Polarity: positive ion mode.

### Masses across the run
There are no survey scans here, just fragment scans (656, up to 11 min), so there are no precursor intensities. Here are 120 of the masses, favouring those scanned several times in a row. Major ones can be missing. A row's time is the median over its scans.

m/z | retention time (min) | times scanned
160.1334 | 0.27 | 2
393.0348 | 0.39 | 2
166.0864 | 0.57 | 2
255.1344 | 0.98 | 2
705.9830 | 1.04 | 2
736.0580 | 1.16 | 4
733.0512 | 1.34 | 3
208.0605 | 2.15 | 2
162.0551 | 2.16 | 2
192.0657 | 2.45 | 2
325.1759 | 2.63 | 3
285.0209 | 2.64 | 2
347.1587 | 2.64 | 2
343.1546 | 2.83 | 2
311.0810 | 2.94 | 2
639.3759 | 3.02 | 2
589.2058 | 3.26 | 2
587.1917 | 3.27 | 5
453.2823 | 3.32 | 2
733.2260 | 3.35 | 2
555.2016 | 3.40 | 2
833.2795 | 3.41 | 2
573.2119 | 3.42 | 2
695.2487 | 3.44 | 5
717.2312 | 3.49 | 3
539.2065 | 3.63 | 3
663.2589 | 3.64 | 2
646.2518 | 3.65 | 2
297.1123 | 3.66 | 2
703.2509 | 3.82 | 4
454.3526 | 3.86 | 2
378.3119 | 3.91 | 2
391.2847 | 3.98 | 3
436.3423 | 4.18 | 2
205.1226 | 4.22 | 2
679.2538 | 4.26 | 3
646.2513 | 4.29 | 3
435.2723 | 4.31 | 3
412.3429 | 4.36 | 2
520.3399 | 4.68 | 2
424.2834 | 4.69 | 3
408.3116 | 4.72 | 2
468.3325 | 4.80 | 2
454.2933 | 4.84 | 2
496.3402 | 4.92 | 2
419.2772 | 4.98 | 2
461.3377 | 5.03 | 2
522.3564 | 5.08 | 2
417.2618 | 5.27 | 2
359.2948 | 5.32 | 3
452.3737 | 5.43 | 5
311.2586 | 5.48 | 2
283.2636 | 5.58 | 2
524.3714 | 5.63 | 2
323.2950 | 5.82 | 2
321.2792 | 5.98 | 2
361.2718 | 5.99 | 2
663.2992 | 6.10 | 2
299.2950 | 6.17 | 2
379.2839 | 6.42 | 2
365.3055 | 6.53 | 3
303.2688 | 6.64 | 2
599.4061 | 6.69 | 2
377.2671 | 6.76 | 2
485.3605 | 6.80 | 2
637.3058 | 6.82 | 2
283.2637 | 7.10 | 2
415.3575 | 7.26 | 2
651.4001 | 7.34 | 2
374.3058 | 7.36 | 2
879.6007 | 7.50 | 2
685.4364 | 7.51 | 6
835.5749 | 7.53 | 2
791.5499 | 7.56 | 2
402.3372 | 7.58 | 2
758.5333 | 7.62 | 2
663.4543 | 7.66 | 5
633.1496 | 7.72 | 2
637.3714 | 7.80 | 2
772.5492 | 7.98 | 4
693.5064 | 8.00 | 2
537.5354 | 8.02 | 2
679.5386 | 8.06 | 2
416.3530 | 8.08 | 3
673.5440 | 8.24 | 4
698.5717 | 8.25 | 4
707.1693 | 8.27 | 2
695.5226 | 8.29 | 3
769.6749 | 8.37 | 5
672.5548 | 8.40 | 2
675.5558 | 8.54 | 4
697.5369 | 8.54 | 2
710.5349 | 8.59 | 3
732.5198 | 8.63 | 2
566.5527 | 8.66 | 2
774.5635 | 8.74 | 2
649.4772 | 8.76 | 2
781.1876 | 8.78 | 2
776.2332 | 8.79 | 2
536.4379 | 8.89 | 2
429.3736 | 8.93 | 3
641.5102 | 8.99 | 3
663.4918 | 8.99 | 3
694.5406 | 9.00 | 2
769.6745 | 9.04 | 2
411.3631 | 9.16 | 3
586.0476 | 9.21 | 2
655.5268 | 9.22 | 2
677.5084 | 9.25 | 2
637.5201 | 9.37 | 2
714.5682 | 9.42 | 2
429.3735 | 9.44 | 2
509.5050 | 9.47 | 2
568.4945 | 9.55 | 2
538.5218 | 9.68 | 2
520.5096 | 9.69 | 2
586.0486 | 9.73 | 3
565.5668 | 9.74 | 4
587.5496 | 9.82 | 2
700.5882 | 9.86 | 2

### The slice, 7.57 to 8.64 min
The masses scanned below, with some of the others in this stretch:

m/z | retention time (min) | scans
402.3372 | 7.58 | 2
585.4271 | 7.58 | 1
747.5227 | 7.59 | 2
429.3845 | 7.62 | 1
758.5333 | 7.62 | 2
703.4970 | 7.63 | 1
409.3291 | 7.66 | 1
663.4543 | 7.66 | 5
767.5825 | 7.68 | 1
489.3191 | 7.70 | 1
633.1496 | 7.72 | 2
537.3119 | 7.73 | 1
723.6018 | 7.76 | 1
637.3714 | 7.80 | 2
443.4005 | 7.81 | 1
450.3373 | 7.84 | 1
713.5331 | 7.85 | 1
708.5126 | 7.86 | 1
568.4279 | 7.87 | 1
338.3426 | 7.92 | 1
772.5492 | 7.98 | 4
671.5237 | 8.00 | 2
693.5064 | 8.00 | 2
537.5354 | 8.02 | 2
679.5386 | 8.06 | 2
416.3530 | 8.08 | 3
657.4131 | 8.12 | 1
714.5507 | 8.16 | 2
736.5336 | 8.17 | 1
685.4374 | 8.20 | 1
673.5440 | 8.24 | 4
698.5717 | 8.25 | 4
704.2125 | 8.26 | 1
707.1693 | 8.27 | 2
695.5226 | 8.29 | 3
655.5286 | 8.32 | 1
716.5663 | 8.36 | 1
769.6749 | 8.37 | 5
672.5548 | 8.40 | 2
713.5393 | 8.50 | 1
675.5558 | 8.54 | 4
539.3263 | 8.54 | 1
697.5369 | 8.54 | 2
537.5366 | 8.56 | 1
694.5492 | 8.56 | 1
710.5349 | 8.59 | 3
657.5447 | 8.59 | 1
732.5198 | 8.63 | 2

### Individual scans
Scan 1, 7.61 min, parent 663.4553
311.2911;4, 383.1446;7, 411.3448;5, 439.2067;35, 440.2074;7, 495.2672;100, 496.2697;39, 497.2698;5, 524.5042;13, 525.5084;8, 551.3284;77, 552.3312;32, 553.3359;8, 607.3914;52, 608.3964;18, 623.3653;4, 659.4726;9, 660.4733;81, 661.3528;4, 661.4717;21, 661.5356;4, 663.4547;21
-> C42H64O4P+; most likely C42H63O4P as [M+H]+. No structure assigned.

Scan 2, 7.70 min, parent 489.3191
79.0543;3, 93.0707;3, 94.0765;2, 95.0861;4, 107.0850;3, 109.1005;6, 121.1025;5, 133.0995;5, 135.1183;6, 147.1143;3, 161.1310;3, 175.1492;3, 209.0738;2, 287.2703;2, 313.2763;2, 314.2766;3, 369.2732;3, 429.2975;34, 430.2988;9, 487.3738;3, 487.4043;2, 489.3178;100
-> C27H46NaO6+; most likely C27H46O6 as [M+Na]+. No structure assigned. Class: Prenol lipids.
Possible structures for C27H46O6 [M+Na]+ (probability):
CC(=O)OCCC(CCCC1(C)C(C)CCC2(C)C(COC(C)=O)CCCC12)COC(C)=O (in silico) (0.11)
CC(=O)OCCC(C)CCC1(C)C(C)C(OC(C)=O)C(OC(C)=O)C2C(C)(C)CCCC21C (in silico) (0.05)
not listed (0.84)
Annotated peaks:
489.3178: C27H46NaO6+ precursor
429.2975: C25H42NaO4+ (C2H4O2 lost)
175.1492: C13H19+
109.1005: C8H13+
107.0850: C8H11+
95.0861: C7H11+
93.0707: C7H9+
79.0543: C6H7+

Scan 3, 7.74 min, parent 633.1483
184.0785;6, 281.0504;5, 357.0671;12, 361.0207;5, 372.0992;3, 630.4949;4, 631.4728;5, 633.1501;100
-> Reads as siloxane background ion. A better scan would help confirm this.

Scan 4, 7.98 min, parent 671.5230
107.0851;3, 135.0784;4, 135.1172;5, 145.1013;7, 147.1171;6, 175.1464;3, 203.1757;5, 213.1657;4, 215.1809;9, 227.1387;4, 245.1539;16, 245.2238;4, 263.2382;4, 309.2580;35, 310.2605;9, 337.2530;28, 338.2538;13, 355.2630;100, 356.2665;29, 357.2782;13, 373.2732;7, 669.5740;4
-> C42H71O6+; most likely C42H70O6 as [M+H]+. No structure assigned. Class: Steroids and steroid derivatives.
Annotated peaks:
373.2732: C24H37O3+
357.2782: C24H37O2+
355.2630: C24H35O2+
337.2530: C24H33O+
309.2580: C23H33+
245.1539: C16H21O2+
147.1171: C11H15+
145.1013: C11H13+
135.1172: C10H15+

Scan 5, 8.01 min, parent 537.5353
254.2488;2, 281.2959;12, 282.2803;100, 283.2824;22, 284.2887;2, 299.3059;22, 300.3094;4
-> Tentatively N-[2-(hexadecanoylamino)ethyl]hexadecanamide, CCCCCCCCCCCCCCCC(=O)NCCNC(=O)CCCCCCCCCCCCCCC or a related isomer (C34H68N2O2, [M+H]+). Class: Fatty Acyls.
Annotated peaks:
299.3059: C18H39N2O+
282.2803: C18H36NO+
281.2959: C18H37N2+

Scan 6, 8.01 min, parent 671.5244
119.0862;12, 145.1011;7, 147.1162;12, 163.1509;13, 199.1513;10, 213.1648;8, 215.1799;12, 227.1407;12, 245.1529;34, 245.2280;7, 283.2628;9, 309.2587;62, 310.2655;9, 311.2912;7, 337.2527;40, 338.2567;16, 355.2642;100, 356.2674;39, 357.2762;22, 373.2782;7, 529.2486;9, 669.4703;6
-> Likely cholic acid-C18:2, CCCCCC=CCC=CCCCCCCCC(=O)OC1CCC2(C)C(C1)CC(O)C1C2CC(O)C2(C)C(C(C)CCC(=O)O)CCC12 or a close isomer (C42H70O6, [M+H]+). Class: Steroids and steroid derivatives.
Possible structures for C42H70O6 [M+H]+ (probability):
cholic acid-C18:2, CCCCCC=CCC=CCCCCCCCC(=O)OC1CCC2(C)C(C1)CC(O)C1C2CC(O)C2(C)C(C(C)CCC(=O)O)CCC12 (0.17)
CCCCCCC(O)CC=CCCCCCCCC(=O)OC1CCC2(C)C(CCC3C2CC(=O)C2(C)C(C(C)CCC(=O)O)CCC32)C1 (in silico) (0.04)
not listed (0.79)
Annotated peaks:
355.2642: C24H35O2+
337.2527: C24H33O+
309.2587: C23H33+
283.2628: C18H35O2+
215.1799: C16H23+
213.1648: C16H21+
147.1162: C11H15+
145.1011: C11H13+
119.0862: C9H11+

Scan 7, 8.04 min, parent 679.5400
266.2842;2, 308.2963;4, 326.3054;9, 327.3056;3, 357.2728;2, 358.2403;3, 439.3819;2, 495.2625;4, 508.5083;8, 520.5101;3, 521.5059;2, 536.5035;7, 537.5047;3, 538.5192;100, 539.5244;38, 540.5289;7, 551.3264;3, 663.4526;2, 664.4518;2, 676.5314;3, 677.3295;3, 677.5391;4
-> Lipid PE-Cer 34:0;O3 (C36H75N2O7P, [M+H]+); chains and positions are not fixed.
Annotated peaks:
538.5192: C34H68NO3+
536.5035: C34H66NO3+
508.5083: C33H66NO2+
326.3054: C20H40NO2+
308.2963: C20H38NO+

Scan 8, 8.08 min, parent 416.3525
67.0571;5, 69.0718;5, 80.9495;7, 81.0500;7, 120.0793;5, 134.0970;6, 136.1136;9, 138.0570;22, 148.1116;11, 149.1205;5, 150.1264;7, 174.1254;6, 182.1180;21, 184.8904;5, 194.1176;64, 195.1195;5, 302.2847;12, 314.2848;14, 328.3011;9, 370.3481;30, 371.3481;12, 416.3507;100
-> C27H46NO2+; most likely C27H45NO2 as [M+H]+. No structure assigned.
Annotated peaks:
416.3507: C27H46NO2+ precursor
370.3481: C26H44N+ (CH2O2 lost)
328.3011: C23H38N+ (C4H8O2 lost)
314.2848: C22H36N+
302.2847: C21H36N+
194.1176: C11H16NO2+
182.1180: C10H16NO2+
148.1116: C10H14N+
134.0970: C9H12N+

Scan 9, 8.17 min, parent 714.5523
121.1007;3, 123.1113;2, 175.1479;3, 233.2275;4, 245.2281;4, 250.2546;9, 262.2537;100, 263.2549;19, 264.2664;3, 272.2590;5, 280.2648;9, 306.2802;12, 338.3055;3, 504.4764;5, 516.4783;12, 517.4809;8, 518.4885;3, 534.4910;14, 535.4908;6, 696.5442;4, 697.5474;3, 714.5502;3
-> Tentatively the lipid HexCer 34:2;O3 (C40H75NO9, [M+H]+).
Annotated peaks:
714.5502: C40H76NO9+ precursor
516.4783: C34H62NO2+
306.2802: C20H36NO+
280.2648: C18H34NO+
272.2590: C16H34NO2+
262.2537: C18H32N+

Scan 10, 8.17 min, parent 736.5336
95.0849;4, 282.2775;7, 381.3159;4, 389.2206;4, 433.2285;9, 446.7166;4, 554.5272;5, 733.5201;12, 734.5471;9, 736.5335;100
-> Comes out with scan 9, and together they fit one molecule, C40H75NO9, as [M+H]+ there and [M+Na]+ here. So this ion is probably C40H75NNaO9+.

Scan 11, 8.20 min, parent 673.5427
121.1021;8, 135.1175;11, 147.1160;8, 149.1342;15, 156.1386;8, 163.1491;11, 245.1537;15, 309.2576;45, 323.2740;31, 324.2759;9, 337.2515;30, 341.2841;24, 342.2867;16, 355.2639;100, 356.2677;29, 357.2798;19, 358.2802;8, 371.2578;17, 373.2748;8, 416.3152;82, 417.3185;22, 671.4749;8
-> Tentatively CCCCCCCCC=CCCCCCCCC(=O)OC1CCC2(C)C(C1)CC(O)C1C2CC(O)C2(C)C(C(C)CCC(=O)O)CCC12 or a related isomer (C42H72O6, [M+H]+). A better scan would help confirm this.
Annotated peaks:
373.2748: C24H37O3+
371.2578: C24H35O3+
357.2798: C24H37O2+
355.2639: C24H35O2+
341.2841: C24H37O+
323.2740: C24H35+
309.2576: C23H33+
245.1537: C16H21O2+
163.1491: C12H19+
135.1175: C10H15+
121.1021: C9H13+

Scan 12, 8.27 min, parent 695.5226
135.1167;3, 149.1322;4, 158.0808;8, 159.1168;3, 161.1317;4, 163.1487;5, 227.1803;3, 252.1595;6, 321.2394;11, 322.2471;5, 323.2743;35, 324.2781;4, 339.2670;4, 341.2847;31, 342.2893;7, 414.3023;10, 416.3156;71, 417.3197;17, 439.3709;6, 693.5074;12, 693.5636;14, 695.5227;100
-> Best ion formula, uncertain: C42H72NaO6+. A better scan would help confirm this.

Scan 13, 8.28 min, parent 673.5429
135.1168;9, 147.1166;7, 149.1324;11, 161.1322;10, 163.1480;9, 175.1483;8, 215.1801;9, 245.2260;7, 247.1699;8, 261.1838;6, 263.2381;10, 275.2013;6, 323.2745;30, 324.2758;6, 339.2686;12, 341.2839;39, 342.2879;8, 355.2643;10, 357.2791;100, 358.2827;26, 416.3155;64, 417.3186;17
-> Tentatively CCCCCCCCC=CCCCCCCCC(=O)OC1CCC2(C)C(C1)CC(O)C1C2CC(O)C2(C)C(C(C)CCC(=O)O)CCC12 or a related isomer (C42H72O6, [M+H]+). A better scan would help confirm this.
Annotated peaks:
357.2791: C24H37O2+
355.2643: C24H35O2+
341.2839: C24H37O+
339.2686: C24H35O+
323.2745: C24H35+
275.2013: C18H27O2+
263.2381: C18H31O+
247.1699: C16H23O2+
245.2260: C18H29+
215.1801: C16H23+
175.1483: C13H19+
163.1480: C12H19+
161.1322: C12H17+
149.1324: C11H17+
147.1166: C11H15+
135.1168: C10H15+

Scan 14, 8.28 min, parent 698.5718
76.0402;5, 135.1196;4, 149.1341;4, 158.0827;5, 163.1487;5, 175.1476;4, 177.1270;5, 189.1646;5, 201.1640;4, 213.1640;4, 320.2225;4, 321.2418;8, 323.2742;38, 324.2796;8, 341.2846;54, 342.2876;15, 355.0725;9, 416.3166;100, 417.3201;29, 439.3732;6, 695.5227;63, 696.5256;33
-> Tentatively CCCCCCCCC=CCCCCCCCC(=O)OC1CCC2(C)C(CCC3C2CCC2(C)C(C(C)CCC(=O)NCC(=O)O)CCC32)C1 or a related isomer (C44H75NO5, [M+H]+). Class: Steroids and steroid derivatives.
Annotated peaks:
416.3166: C26H42NO3+
341.2846: C24H37O+
323.2742: C24H35+
321.2418: C20H33O3+
213.1640: C16H21+
201.1640: C15H21+
189.1646: C14H21+
177.1270: C12H17O+
163.1487: C12H19+
76.0402: C2H6NO2+

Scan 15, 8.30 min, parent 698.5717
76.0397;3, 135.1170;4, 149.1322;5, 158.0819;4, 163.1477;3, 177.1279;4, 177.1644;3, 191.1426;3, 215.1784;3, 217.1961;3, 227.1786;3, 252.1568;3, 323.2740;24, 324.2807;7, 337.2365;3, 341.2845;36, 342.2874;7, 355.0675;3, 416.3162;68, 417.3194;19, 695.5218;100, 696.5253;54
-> Best ion formula, uncertain: C44H76NO5+. A better scan would help confirm this. Much of the strong signal is not assigned to this ion.

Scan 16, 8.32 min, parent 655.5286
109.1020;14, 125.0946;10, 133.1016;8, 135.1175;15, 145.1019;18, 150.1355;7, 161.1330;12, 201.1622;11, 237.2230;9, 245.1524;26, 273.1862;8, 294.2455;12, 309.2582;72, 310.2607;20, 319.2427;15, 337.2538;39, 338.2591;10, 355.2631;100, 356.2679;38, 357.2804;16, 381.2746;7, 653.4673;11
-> C42H71O5+; most likely C42H70O5 as [M+H]+. No structure assigned. Class: Steroids and steroid derivatives.
Possible structures for C42H70O5 [M+H]+ (probability):
12-keto lithocholic acid-oleic acid, CCCCCCCCC=CCCCCCCCC(=O)OC1CCC2(C)C(CCC3C2CC(=O)C2(C)C(C(C)CCC(=O)O)CCC32)C1 (in silico) (0.19)
not listed (0.81)
Annotated peaks:
357.2804: C24H37O2+
355.2631: C24H35O2+
337.2538: C24H33O+
319.2427: C24H31+
309.2582: C23H33+
273.1862: C18H25O2+
161.1330: C12H17+
145.1019: C11H13+
135.1175: C10H15+
133.1016: C10H13+
109.1020: C8H13+

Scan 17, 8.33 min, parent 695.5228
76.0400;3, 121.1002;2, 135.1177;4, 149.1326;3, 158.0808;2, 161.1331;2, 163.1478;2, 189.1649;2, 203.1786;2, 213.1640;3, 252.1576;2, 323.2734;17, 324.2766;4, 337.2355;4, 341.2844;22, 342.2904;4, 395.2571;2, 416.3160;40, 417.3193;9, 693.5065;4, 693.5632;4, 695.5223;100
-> Best ion formula, uncertain: C42H72NaO6+. This ion alone may not settle the call.

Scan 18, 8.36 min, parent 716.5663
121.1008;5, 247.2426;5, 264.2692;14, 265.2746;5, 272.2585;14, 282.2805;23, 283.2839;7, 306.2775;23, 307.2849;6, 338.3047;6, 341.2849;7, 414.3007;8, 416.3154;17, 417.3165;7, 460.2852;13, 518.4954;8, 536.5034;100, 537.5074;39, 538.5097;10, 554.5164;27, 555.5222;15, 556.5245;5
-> C40H78NO9+; most likely C40H77NO9 as [M+H]+. No structure assigned.
Annotated peaks:
554.5164: C34H68NO4+
536.5034: C34H66NO3+
518.4954: C34H64NO2+
341.2849: C24H37O+
282.2805: C18H36NO+
272.2585: C16H34NO2+
264.2692: C18H34N+
247.2426: C18H31+
121.1008: C9H13+

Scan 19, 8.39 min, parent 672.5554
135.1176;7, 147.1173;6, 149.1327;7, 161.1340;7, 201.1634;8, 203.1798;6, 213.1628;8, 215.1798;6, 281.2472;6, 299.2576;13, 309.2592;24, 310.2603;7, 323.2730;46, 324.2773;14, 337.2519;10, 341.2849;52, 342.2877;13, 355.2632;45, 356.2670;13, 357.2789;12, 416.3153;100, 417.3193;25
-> Tentatively CCCCCCCCCCCCCCCC(=O)OC1CCC2(C)C(CCC3C2CCC2(C)C(C(C)CCC(=O)NCC(=O)O)CCC32)C1 or a related isomer (C42H73NO5, [M+H]+). Class: Steroids and steroid derivatives.
Annotated peaks:
416.3153: C26H42NO3+
357.2789: C24H37O2+
355.2632: C24H35O2+
341.2849: C24H37O+
323.2730: C24H35+
309.2592: C23H33+
299.2576: C18H35O3+
281.2472: C18H33O2+
215.1798: C16H23+
203.1798: C15H23+
201.1634: C15H21+
149.1327: C11H17+
147.1173: C11H15+
135.1176: C10H15+

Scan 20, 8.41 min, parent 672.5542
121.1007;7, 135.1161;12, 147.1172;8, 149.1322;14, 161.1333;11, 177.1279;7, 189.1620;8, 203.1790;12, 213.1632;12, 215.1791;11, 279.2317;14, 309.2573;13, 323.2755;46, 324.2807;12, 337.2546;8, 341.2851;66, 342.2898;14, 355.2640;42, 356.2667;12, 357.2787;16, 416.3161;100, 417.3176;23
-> Tentatively CCCCCCCCCCCCCCCC(=O)OC1CCC2(C)C(CCC3C2CCC2(C)C(C(C)CCC(=O)NCC(=O)O)CCC32)C1 or a related isomer (C42H73NO5, [M+H]+). Class: Steroids and steroid derivatives.
Annotated peaks:
416.3161: C26H42NO3+
357.2787: C24H37O2+
355.2640: C24H35O2+
341.2851: C24H37O+
309.2573: C23H33+
279.2317: C18H31O2+
215.1791: C16H23+
213.1632: C16H21+
203.1790: C15H23+
177.1279: C12H17O+
161.1333: C12H17+
149.1322: C11H17+
147.1172: C11H15+
135.1161: C10H15+
121.1007: C9H13+

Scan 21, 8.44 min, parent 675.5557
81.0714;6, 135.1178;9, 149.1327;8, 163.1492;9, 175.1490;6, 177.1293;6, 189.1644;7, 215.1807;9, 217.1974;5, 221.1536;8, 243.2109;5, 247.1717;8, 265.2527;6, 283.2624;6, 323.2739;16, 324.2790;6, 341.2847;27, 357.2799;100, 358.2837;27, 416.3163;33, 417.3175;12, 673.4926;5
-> C42H75O6+; most likely C42H74O6 as [M+H]+. No structure assigned. Class: Steroids and steroid derivatives. A better scan would help confirm this.
Possible structures for C42H74O6 [M+H]+ (probability):
CCCCCCC(O)CCCCCCCCCCC(=O)OC1CCC2(C)C(CCC3C2CC(O)C2(C)C(C(C)CCC(=O)O)CCC32)C1 (in silico) (0.07)
CCCCCCC(O)CCCCCCCCCCC(=O)OC1CCC2(C)C(C1)CC(O)C1C2CCC2(C)C(C(C)CCC(=O)O)CCC12 (in silico) (0.05)
not listed (0.88)
Annotated peaks:
357.2799: C24H37O2+
341.2847: C24H37O+
323.2739: C24H35+
265.2527: C18H33O+
243.2109: C18H27+
221.1536: C14H21O2+
215.1807: C16H23+
189.1644: C14H21+
175.1490: C13H19+
163.1492: C12H19+
149.1327: C11H17+
135.1178: C10H15+

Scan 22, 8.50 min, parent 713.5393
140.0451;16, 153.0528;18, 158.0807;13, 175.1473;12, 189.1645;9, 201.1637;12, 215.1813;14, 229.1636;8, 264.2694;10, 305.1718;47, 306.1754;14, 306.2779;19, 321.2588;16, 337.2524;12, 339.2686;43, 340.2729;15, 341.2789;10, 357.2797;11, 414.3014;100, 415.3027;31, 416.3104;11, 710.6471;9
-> Formula: undetermined. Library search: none.

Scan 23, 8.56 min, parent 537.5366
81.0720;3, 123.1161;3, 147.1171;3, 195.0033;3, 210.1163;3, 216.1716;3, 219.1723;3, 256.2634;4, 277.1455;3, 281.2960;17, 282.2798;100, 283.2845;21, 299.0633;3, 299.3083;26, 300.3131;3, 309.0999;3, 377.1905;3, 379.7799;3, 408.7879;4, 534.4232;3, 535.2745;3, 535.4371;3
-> Tentatively N-[2-(hexadecanoylamino)ethyl]hexadecanamide, CCCCCCCCCCCCCCCC(=O)NCCNC(=O)CCCCCCCCCCCCCCC or a related isomer (C34H68N2O2, [M+H]+). A better scan would help confirm this.
Annotated peaks:
282.2798: C18H36NO+
281.2960: C18H37N2+
256.2634: C16H34NO+

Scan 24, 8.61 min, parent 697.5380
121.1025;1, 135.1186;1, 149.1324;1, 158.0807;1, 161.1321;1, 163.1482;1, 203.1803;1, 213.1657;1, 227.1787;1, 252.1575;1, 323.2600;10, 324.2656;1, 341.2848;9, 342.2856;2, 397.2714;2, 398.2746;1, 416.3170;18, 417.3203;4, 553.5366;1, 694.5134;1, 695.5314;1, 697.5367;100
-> Appears at about the same time as scan 21, and together they fit one molecule, C42H74O6, as [M+H]+ there and [M+Na]+ here. The ion is then C42H74NaO6+.

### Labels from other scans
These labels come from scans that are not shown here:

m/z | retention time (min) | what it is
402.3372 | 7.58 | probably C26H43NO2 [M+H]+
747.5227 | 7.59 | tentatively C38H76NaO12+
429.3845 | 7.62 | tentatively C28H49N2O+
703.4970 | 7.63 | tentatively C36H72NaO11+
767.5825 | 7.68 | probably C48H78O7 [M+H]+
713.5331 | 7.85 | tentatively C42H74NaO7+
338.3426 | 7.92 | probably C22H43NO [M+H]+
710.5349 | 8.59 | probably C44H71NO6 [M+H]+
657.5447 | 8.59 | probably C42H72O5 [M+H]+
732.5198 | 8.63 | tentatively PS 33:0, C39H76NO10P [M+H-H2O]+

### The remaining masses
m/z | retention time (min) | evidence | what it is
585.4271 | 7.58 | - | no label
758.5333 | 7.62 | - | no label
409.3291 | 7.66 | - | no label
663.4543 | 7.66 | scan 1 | probably C42H63O4P [M+H]+
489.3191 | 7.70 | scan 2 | probably C27H46O6 [M+Na]+
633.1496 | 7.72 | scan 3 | probably a siloxane background ion
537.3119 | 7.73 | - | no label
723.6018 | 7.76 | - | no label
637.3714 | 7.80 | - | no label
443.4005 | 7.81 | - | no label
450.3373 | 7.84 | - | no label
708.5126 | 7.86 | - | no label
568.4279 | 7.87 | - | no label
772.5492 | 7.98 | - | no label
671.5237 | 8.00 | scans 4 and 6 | likely cholic acid-C18:2 or an isomer, C42H70O6 [M+H]+
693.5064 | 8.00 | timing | probably [M+Na]+ of the molecule that gives 671.5237 (likely cholic acid-C18:2 or an isomer)
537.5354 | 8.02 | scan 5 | tentatively N-[2-(hexadecanoylamino)ethyl]hexadecanamide or an isomer, C34H68N2O2 [M+H]+, usually a lab contaminant
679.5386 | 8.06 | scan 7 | PE-Cer 34:0;O3, C36H75N2O7P [M+H]+
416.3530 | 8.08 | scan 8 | probably C27H45NO2 [M+H]+
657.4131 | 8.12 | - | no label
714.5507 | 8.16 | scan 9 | tentatively HexCer 34:2;O3, C40H75NO9 [M+H]+
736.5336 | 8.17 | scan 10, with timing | probably [M+Na]+ of the molecule that gives 714.5507 (tentatively HexCer 34:2;O3)
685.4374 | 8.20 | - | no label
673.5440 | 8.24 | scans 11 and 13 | tentatively CCCCCCCCC=CCCCCCCCC(=O)OC1CCC2(C)C(C1)CC(O)C1C2CC(O)C2(C)C(C(C)CCC(=O)O)CCC12 or an isomer, C42H72O6 [M+H]+
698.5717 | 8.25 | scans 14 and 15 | tentatively CCCCCCCCC=CCCCCCCCC(=O)OC1CCC2(C)C(CCC3C2CCC2(C)C(C(C)CCC(=O)NCC(=O)O)CCC32)C1 or an isomer, C44H75NO5 [M+H]+
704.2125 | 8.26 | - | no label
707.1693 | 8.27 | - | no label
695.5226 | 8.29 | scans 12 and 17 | tentatively C42H72NaO6+
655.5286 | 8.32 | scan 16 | probably C42H70O5 [M+H]+
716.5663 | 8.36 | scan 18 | probably C40H77NO9 [M+H]+
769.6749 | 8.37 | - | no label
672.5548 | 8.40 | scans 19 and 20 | tentatively CCCCCCCCCCCCCCCC(=O)OC1CCC2(C)C(CCC3C2CCC2(C)C(C(C)CCC(=O)NCC(=O)O)CCC32)C1 or an isomer, C42H73NO5 [M+H]+
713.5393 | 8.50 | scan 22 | no label
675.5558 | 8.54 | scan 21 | probably C42H74O6 [M+H]+
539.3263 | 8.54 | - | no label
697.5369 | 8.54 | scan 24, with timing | probably [M+Na]+ of the molecule that gives 675.5558 (C42H74O6)
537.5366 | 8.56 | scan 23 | tentatively N-[2-(hexadecanoylamino)ethyl]hexadecanamide or an isomer, C34H68N2O2 [M+H]+, usually a lab contaminant
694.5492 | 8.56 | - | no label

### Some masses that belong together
- At 8.00 min, 2 masses probably come from one molecule, likely cholic acid-C18:2 or an isomer (C42H70O6): 671.5237 [M+H]+ and 693.5064 [M+Na]+.
- At 8.16 min, 2 masses probably come from one molecule, tentatively HexCer 34:2;O3 (C40H75NO9): 714.5507 [M+H]+ and 736.5336 [M+Na]+.
- At 8.54 min, 2 masses probably come from one molecule, C42H74O6: 675.5558 [M+H]+ and 697.5369 [M+Na]+.